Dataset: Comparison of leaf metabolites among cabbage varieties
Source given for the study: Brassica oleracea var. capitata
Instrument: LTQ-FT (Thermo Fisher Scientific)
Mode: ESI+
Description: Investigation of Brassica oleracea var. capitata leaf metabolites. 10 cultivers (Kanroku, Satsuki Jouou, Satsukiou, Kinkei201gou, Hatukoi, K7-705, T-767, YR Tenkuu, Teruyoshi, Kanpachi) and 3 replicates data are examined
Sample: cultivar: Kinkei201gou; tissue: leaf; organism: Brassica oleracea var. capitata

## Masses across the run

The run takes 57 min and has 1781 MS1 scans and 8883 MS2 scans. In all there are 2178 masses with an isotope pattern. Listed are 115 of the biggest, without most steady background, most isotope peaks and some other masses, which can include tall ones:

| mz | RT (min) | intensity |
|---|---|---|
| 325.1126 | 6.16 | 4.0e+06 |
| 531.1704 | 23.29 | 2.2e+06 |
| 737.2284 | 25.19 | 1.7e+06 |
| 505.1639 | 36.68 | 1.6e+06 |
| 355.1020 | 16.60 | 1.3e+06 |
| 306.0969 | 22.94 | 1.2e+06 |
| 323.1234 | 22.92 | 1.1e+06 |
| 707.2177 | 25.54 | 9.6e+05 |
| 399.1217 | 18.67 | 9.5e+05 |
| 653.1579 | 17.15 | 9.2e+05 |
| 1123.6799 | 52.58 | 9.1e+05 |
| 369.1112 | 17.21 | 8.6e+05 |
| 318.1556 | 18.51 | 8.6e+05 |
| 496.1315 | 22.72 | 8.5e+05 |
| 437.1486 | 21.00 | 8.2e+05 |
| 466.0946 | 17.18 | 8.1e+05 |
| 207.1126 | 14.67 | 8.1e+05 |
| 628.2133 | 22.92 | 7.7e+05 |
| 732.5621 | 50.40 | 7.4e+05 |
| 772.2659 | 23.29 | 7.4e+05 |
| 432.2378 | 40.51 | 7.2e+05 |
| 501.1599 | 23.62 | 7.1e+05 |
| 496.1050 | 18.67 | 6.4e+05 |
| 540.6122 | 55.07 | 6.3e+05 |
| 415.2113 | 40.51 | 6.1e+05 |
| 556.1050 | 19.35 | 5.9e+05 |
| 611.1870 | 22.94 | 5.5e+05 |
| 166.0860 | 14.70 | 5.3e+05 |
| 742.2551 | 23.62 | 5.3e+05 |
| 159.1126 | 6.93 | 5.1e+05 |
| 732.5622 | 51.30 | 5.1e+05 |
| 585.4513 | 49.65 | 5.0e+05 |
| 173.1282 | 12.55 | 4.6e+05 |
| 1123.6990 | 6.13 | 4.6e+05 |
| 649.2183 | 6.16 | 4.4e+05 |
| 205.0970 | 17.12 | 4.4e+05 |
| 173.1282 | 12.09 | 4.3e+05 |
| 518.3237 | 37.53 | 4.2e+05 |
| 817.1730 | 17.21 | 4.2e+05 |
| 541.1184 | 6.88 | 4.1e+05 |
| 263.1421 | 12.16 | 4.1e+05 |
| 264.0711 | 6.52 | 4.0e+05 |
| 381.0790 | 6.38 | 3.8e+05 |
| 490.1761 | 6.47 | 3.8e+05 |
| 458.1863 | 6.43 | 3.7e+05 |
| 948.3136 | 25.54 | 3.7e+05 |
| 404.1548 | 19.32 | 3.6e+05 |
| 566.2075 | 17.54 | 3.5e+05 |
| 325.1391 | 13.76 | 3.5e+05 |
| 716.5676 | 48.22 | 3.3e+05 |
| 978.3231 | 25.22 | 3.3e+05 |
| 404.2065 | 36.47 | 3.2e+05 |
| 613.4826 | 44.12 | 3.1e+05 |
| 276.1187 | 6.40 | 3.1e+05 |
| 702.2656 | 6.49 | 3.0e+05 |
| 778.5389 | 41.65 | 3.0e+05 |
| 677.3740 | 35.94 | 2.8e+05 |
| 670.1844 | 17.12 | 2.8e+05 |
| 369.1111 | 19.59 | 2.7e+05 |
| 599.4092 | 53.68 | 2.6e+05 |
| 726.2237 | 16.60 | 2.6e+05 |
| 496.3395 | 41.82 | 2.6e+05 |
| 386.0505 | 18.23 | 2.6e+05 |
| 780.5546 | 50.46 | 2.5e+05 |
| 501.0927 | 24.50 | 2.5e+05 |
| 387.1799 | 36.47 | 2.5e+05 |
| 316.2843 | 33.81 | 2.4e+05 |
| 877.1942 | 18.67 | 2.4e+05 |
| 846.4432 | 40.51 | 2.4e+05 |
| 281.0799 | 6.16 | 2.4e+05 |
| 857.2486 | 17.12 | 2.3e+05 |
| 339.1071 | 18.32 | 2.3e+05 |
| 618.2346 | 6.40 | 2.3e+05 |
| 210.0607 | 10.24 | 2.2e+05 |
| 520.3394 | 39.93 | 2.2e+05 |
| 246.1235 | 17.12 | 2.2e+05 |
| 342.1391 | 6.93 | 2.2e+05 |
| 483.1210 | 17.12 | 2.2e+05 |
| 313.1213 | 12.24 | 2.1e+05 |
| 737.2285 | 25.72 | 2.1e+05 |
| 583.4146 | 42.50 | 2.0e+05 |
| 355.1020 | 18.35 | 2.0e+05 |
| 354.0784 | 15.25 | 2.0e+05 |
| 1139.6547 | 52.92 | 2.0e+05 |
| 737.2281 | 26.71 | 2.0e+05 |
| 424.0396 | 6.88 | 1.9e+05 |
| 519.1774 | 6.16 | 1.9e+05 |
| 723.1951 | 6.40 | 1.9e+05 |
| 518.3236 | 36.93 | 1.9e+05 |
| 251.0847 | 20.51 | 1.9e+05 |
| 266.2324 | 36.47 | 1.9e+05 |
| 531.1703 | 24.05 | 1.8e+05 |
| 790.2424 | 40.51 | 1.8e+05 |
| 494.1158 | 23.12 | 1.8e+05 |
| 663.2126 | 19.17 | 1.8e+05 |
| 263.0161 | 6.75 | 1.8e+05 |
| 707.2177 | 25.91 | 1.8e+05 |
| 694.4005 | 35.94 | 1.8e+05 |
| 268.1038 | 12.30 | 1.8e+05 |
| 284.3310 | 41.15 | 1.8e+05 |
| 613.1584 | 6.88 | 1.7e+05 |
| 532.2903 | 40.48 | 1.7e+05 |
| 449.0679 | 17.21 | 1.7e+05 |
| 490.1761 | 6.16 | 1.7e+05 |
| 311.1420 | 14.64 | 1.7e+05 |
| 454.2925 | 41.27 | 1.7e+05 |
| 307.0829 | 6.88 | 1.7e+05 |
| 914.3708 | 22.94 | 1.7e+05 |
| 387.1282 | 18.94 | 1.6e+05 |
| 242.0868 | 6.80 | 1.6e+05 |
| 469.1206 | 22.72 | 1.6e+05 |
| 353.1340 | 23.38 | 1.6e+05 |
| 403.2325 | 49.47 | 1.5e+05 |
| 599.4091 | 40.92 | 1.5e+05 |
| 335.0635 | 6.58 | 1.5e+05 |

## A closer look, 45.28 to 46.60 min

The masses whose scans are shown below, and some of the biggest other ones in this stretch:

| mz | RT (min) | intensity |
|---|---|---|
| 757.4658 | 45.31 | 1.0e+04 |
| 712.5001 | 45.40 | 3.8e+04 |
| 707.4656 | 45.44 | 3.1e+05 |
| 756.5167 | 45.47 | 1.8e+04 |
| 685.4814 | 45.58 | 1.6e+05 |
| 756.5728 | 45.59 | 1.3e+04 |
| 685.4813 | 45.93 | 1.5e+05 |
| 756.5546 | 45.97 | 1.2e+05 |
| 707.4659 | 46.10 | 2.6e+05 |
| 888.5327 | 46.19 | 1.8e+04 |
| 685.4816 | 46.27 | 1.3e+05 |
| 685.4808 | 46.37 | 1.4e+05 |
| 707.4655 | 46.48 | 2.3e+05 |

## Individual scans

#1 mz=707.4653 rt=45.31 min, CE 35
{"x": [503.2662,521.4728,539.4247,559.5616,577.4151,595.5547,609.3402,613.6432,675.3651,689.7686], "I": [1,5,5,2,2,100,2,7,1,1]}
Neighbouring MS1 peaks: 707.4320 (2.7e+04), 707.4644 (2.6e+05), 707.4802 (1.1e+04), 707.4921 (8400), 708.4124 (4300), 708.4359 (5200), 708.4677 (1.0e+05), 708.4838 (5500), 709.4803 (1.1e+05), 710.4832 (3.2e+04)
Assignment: Best ion formula, uncertain: C38H69NaO8P+. Another ion of the same compound would help confirm this. Much of the strong signal is not assigned to this ion.

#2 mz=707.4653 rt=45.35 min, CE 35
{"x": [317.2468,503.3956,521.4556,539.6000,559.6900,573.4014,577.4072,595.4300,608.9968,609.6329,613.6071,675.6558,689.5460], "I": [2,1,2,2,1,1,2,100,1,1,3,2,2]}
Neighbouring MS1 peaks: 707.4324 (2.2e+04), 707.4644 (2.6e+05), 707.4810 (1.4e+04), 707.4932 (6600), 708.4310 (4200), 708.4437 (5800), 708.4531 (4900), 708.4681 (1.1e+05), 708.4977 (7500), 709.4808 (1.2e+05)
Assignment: Tentatively the lipid PA 35:3 (C38H69O8P, [M+Na]+). Another ion of the same compound would help confirm this. Confidence 0.64.

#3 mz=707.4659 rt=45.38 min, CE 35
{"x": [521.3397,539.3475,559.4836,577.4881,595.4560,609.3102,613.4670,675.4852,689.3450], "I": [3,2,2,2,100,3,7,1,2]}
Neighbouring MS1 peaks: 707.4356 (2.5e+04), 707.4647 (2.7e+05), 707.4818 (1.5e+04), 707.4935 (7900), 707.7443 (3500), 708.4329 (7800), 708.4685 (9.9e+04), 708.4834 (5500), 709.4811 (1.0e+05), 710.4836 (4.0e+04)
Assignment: Best ion formula, uncertain: C38H69NaO8P+. Another ion of the same compound would help confirm this.

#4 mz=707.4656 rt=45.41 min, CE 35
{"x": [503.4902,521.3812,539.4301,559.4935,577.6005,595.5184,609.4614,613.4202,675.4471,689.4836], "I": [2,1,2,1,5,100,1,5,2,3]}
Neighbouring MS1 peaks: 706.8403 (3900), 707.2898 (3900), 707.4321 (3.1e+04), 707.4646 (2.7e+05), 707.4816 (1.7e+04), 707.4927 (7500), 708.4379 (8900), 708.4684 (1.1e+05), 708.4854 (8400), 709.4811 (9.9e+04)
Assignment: Best ion formula, uncertain: C38H69NaO8P+. Another ion of the same compound would help confirm this. Much of the strong signal is not assigned to this ion.

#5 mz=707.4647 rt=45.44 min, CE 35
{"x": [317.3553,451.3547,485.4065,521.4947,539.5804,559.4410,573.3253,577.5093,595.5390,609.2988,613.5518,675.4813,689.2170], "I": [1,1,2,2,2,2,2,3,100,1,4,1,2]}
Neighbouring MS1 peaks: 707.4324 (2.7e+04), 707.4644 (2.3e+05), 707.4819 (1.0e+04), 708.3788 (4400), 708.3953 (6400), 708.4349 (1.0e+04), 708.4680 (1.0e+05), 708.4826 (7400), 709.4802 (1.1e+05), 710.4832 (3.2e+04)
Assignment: Best ion formula, uncertain: C38H69NaO8P+. Another ion of the same compound would help confirm this. Much of the strong signal is not assigned to this ion.

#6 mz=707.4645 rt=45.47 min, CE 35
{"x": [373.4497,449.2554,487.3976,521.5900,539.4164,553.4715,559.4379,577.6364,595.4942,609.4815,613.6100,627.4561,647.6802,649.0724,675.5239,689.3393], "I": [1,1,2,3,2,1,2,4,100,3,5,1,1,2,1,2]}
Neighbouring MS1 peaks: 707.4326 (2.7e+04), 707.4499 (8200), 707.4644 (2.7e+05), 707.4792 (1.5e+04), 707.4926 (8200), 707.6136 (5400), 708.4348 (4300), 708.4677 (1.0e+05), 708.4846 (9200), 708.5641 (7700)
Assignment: Best ion formula, uncertain: C38H69NaO8P+. Another ion of the same compound would help confirm this.

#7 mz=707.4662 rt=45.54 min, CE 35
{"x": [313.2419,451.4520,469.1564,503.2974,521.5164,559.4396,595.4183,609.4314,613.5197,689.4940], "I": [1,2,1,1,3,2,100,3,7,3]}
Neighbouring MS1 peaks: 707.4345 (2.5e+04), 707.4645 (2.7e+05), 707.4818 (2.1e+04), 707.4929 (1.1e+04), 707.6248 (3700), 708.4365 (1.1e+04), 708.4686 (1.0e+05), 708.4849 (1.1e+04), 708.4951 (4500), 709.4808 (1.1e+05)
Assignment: Best ion formula, uncertain: C38H69NaO8P+. Another ion of the same compound would help confirm this.

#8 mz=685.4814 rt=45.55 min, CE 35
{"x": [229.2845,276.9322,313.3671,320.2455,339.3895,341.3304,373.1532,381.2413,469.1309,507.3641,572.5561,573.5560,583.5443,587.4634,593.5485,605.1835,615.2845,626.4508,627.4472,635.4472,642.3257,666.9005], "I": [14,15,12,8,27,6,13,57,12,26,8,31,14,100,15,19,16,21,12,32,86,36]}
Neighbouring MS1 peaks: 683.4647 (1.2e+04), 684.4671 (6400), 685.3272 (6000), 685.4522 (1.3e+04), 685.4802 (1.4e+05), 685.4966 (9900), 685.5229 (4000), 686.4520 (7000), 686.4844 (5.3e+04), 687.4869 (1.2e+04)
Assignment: Best ion formula, uncertain: C38H70O8P+. A better scan would help confirm this. Much of the strong signal is not assigned to this ion.

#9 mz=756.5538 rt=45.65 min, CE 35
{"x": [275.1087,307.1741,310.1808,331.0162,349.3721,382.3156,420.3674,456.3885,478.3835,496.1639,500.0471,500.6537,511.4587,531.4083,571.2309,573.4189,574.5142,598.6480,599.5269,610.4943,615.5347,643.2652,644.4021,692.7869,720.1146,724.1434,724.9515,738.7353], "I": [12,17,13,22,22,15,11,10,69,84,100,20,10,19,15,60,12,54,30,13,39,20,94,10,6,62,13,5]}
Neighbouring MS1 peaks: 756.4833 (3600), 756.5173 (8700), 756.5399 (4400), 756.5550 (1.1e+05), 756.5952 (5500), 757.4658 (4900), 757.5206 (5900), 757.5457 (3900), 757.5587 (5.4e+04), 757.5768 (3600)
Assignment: Best ion formula, uncertain: C42H79NO8P+. Much of the strong signal is not assigned to this ion.

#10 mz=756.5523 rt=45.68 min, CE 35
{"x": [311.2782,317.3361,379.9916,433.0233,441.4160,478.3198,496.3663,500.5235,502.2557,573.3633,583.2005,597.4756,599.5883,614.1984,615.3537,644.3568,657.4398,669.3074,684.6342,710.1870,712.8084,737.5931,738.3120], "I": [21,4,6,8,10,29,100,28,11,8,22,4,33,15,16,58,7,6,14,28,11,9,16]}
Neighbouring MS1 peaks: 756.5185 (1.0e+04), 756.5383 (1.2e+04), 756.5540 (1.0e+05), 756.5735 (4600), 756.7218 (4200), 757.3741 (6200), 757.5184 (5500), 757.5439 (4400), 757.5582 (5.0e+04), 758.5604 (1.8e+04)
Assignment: Best ion formula, uncertain: C42H79NO8P+. A better scan would help confirm this. Much of the strong signal is not assigned to this ion.

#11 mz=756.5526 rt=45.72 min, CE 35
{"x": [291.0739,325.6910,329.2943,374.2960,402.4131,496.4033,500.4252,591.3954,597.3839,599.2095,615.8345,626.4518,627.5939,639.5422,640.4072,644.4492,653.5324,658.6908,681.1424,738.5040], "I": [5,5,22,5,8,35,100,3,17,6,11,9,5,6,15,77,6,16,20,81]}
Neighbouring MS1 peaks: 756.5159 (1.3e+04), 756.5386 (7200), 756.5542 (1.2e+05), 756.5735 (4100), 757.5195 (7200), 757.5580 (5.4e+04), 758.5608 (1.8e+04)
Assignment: Best ion formula, uncertain: C42H79NO8P+. A better scan would help confirm this. Much of the strong signal is not assigned to this ion.

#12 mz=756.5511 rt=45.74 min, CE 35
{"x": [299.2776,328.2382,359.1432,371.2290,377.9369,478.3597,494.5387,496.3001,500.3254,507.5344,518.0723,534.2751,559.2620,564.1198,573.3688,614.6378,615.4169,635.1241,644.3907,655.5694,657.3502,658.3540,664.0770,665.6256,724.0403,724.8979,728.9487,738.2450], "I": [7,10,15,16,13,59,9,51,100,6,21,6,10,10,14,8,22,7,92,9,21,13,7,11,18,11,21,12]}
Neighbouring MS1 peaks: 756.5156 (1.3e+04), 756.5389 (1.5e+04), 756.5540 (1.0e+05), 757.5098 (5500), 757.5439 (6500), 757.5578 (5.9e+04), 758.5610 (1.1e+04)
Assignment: Best ion formula, uncertain: C42H79NO8P+. A better scan would help confirm this. Much of the strong signal is not assigned to this ion.

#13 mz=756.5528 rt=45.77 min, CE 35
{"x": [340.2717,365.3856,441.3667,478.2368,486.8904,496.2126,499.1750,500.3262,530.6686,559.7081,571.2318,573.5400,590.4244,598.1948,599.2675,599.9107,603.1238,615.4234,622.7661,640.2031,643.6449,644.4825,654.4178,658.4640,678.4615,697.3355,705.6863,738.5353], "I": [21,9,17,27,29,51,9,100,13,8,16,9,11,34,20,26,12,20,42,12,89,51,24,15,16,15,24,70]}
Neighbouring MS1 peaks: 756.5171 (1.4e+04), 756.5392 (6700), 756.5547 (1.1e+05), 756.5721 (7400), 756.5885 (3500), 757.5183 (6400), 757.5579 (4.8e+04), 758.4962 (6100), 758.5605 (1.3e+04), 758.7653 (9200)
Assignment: Best ion formula, uncertain: C42H79NO8P+. A better scan would help confirm this. Much of the strong signal is not assigned to this ion.

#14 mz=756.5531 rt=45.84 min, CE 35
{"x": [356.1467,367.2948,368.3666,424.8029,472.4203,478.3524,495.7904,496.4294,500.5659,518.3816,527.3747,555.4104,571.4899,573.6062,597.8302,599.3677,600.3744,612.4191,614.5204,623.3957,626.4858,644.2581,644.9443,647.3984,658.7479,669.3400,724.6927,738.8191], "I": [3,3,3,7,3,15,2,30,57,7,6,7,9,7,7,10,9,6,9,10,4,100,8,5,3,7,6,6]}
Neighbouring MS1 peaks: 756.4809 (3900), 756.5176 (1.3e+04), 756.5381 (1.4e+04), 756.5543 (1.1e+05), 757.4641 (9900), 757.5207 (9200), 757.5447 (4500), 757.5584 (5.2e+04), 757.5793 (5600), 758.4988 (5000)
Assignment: Best ion formula, uncertain: C42H79NO8P+. A better scan would help confirm this.

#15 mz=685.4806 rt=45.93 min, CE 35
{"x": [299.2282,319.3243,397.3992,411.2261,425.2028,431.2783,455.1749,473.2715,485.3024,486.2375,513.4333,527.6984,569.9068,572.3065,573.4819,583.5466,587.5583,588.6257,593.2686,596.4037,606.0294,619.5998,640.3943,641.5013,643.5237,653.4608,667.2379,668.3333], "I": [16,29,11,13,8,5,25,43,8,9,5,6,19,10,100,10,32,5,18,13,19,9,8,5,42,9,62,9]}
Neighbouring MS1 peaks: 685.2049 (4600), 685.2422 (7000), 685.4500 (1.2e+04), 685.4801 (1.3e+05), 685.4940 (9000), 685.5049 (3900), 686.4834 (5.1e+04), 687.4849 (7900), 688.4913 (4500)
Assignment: Best ion formula, uncertain: C38H70O8P+. Much of the strong signal is not assigned to this ion.

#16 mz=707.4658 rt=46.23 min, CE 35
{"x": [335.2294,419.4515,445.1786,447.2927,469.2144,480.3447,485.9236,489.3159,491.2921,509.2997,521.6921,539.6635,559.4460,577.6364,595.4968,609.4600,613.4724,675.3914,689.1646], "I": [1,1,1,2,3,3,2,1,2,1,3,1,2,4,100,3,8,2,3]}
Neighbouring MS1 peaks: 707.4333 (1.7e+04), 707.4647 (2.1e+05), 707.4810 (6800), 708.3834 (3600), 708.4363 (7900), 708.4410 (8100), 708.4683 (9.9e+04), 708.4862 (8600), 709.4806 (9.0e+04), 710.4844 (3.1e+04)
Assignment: Best ion formula, uncertain: C38H69NaO8P+. Another ion of the same compound would help confirm this.

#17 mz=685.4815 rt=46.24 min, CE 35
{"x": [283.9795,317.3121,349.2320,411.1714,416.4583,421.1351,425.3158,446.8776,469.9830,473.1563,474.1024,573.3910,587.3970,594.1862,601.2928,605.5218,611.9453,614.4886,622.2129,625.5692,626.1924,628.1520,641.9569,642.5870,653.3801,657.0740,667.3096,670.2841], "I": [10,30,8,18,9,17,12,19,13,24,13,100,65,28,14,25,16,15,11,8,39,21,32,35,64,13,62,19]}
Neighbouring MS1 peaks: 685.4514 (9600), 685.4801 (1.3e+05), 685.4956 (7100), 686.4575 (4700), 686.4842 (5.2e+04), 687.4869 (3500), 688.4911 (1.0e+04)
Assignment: Best ion formula, uncertain: C38H70O8P+. A better scan would help confirm this. Much of the strong signal is not assigned to this ion.

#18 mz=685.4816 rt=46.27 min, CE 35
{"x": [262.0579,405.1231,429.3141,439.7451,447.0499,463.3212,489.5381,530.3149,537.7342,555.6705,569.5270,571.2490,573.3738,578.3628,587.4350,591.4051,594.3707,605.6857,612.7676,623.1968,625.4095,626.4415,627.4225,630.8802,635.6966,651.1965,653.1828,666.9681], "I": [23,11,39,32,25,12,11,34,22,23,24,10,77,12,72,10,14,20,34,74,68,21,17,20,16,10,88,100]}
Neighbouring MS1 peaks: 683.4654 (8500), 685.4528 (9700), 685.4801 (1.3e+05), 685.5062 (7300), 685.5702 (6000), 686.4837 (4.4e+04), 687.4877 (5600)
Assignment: Best ion formula, uncertain: C38H70O8P+. A better scan would help confirm this. Much of the strong signal is not assigned to this ion.

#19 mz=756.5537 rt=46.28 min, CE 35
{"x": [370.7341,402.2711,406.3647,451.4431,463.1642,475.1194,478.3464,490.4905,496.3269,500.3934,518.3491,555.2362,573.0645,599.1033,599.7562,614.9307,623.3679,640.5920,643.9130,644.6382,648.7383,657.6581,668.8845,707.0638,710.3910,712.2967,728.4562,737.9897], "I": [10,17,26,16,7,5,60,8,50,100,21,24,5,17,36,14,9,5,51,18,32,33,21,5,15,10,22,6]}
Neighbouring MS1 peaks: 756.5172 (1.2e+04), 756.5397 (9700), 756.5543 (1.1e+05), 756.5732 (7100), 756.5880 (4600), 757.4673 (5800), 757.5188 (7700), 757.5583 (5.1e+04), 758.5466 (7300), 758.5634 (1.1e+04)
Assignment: Best ion formula, uncertain: C42H79NO8P+. Much of the strong signal is not assigned to this ion.

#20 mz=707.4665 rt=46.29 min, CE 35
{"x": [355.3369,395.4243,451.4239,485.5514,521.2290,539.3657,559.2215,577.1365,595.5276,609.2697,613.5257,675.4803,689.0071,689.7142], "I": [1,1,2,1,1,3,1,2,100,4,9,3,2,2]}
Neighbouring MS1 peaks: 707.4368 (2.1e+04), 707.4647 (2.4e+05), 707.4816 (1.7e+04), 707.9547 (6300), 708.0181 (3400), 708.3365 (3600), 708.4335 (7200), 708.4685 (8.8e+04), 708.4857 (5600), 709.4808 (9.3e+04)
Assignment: Best ion formula, uncertain: C38H69NaO8P+. Another ion of the same compound would help confirm this. Much of the strong signal is not assigned to this ion.

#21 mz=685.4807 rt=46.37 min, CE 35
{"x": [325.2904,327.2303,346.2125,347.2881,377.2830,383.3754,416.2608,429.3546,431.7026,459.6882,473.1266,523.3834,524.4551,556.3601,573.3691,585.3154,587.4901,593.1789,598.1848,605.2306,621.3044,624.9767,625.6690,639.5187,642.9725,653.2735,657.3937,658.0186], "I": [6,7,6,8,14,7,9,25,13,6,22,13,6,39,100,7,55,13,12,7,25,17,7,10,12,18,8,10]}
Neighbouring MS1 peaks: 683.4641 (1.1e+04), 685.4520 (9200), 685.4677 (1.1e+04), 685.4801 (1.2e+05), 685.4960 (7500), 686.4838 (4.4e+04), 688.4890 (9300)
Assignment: Best ion formula, uncertain: C38H70O8P+. A better scan would help confirm this. Much of the strong signal is not assigned to this ion.

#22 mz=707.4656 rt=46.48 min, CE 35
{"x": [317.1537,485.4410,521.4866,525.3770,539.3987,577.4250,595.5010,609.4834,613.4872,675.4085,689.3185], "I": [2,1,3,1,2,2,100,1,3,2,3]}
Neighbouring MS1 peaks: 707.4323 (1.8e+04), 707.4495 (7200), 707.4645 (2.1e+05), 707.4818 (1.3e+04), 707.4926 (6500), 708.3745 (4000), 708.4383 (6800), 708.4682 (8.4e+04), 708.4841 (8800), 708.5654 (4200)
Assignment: Best ion formula, uncertain: C38H69NaO8P+. Another ion of the same compound would help confirm this. Much of the strong signal is not assigned to this ion.

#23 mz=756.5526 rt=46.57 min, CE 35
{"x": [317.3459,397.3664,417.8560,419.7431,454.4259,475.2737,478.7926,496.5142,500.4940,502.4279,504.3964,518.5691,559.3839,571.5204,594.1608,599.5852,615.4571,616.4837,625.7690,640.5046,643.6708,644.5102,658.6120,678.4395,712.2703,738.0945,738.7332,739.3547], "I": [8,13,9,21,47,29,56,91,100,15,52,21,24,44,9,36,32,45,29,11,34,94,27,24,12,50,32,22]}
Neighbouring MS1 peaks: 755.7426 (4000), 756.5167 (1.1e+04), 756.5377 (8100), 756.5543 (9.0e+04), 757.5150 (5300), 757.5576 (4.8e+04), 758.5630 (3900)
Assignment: Best ion formula, uncertain: C42H79NO8P+.
Annotated peaks: 640.5046 C37H71NO5P+ (loss of C5H8O3); 571.5204 C35H72O3P+ (loss of C7H7NO5); 518.5691 C36H72N+; 502.4279 C32H56NO3+; 454.4259 C28H56NO3+; 397.3664 C25H49O3+

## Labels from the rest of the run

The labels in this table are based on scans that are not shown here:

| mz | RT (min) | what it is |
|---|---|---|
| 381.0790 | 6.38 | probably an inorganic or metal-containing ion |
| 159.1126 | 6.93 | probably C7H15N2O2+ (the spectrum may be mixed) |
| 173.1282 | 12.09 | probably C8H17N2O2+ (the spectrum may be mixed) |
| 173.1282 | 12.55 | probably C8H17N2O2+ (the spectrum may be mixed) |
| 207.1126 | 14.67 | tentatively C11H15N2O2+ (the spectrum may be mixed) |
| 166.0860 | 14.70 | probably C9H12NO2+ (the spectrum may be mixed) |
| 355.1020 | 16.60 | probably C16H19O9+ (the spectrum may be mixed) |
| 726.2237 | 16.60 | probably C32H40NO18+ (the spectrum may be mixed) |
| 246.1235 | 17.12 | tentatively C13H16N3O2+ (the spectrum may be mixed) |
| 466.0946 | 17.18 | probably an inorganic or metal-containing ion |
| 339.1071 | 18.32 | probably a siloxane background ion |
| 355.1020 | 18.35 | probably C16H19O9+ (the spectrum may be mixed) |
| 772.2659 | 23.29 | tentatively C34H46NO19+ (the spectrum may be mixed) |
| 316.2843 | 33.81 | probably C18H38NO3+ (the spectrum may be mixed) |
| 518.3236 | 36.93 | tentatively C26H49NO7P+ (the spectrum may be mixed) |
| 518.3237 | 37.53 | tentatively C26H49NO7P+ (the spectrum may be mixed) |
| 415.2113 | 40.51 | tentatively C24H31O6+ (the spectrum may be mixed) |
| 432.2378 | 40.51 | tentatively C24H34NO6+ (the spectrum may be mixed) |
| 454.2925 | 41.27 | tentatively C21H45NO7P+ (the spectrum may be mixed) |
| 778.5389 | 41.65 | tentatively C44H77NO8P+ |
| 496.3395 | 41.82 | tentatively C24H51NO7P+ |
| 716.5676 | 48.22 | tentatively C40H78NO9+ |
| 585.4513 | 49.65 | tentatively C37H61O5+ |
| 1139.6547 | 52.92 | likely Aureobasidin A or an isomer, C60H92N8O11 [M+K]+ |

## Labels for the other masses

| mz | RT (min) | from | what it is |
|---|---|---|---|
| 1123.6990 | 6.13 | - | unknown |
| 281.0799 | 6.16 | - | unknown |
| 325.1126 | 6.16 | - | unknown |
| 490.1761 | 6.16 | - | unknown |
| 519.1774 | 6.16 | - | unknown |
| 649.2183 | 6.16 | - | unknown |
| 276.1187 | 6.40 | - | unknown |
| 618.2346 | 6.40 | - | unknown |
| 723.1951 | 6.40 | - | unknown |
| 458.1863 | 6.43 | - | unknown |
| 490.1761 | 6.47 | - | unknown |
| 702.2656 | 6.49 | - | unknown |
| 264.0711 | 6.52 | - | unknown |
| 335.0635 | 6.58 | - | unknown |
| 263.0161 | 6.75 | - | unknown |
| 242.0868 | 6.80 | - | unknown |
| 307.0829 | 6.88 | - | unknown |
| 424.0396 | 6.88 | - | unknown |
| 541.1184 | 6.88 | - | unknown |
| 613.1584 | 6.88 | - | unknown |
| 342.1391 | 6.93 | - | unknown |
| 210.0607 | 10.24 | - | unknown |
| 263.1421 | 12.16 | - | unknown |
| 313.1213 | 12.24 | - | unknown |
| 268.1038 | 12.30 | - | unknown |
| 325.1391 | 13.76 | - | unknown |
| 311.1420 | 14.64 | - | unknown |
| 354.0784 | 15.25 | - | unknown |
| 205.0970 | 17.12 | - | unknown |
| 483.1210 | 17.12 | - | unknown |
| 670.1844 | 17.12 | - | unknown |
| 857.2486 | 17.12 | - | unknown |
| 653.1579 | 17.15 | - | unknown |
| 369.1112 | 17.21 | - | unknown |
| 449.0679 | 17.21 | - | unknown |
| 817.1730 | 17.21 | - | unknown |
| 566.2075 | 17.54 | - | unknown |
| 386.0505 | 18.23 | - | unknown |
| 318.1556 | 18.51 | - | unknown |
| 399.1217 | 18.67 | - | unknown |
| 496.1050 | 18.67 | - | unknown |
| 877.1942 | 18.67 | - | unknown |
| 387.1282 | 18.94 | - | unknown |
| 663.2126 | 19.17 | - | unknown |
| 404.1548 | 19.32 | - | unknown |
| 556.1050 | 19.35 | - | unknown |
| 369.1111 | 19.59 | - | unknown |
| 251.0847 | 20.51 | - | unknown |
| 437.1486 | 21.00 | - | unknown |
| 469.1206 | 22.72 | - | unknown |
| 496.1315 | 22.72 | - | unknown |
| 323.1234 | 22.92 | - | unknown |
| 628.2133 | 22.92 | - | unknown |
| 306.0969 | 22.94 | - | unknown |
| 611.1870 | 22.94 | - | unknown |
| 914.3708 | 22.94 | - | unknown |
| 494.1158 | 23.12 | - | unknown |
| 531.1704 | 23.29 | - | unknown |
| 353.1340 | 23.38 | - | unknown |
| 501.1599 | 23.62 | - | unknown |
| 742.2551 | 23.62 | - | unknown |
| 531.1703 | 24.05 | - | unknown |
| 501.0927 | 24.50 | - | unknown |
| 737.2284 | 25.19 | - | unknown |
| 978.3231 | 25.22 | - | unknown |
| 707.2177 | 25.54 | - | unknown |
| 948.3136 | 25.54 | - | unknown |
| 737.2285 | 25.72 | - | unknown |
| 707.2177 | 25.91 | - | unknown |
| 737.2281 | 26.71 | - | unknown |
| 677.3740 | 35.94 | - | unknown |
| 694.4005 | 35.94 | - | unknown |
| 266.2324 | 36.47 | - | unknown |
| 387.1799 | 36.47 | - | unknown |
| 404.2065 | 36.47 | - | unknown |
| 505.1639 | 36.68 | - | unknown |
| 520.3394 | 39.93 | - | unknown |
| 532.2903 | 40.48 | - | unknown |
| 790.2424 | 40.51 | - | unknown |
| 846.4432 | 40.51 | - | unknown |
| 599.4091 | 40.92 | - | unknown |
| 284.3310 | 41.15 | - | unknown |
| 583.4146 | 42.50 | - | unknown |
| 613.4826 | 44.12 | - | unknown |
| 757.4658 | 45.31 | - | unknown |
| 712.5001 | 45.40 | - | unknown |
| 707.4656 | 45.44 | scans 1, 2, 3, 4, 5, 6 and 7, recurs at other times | tentatively PA 35:3, C38H69O8P [M+Na]+ (perhaps background, or a peak's tail) |
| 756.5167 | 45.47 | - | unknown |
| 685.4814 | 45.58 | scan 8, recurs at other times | tentatively C38H70O8P+ (the spectrum may be mixed) (perhaps background, or a peak's tail) |
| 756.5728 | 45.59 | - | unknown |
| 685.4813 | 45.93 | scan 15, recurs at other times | tentatively C38H70O8P+ (the spectrum may be mixed) (perhaps background, or a peak's tail) |
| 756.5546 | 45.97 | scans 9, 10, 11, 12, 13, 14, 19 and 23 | tentatively C42H79NO8P+ (the spectrum may be mixed) |
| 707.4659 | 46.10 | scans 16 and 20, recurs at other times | tentatively C38H69NaO8P+ (perhaps background, or a peak's tail) |
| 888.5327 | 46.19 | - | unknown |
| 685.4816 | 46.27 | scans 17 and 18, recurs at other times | tentatively C38H70O8P+ (the spectrum may be mixed) (perhaps background, or a peak's tail) |
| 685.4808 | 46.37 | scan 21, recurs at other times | tentatively C38H70O8P+ (the spectrum may be mixed) (perhaps background, or a peak's tail) |
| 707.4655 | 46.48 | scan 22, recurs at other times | tentatively C38H69NaO8P+ (the spectrum may be mixed) (perhaps background, or a peak's tail) |
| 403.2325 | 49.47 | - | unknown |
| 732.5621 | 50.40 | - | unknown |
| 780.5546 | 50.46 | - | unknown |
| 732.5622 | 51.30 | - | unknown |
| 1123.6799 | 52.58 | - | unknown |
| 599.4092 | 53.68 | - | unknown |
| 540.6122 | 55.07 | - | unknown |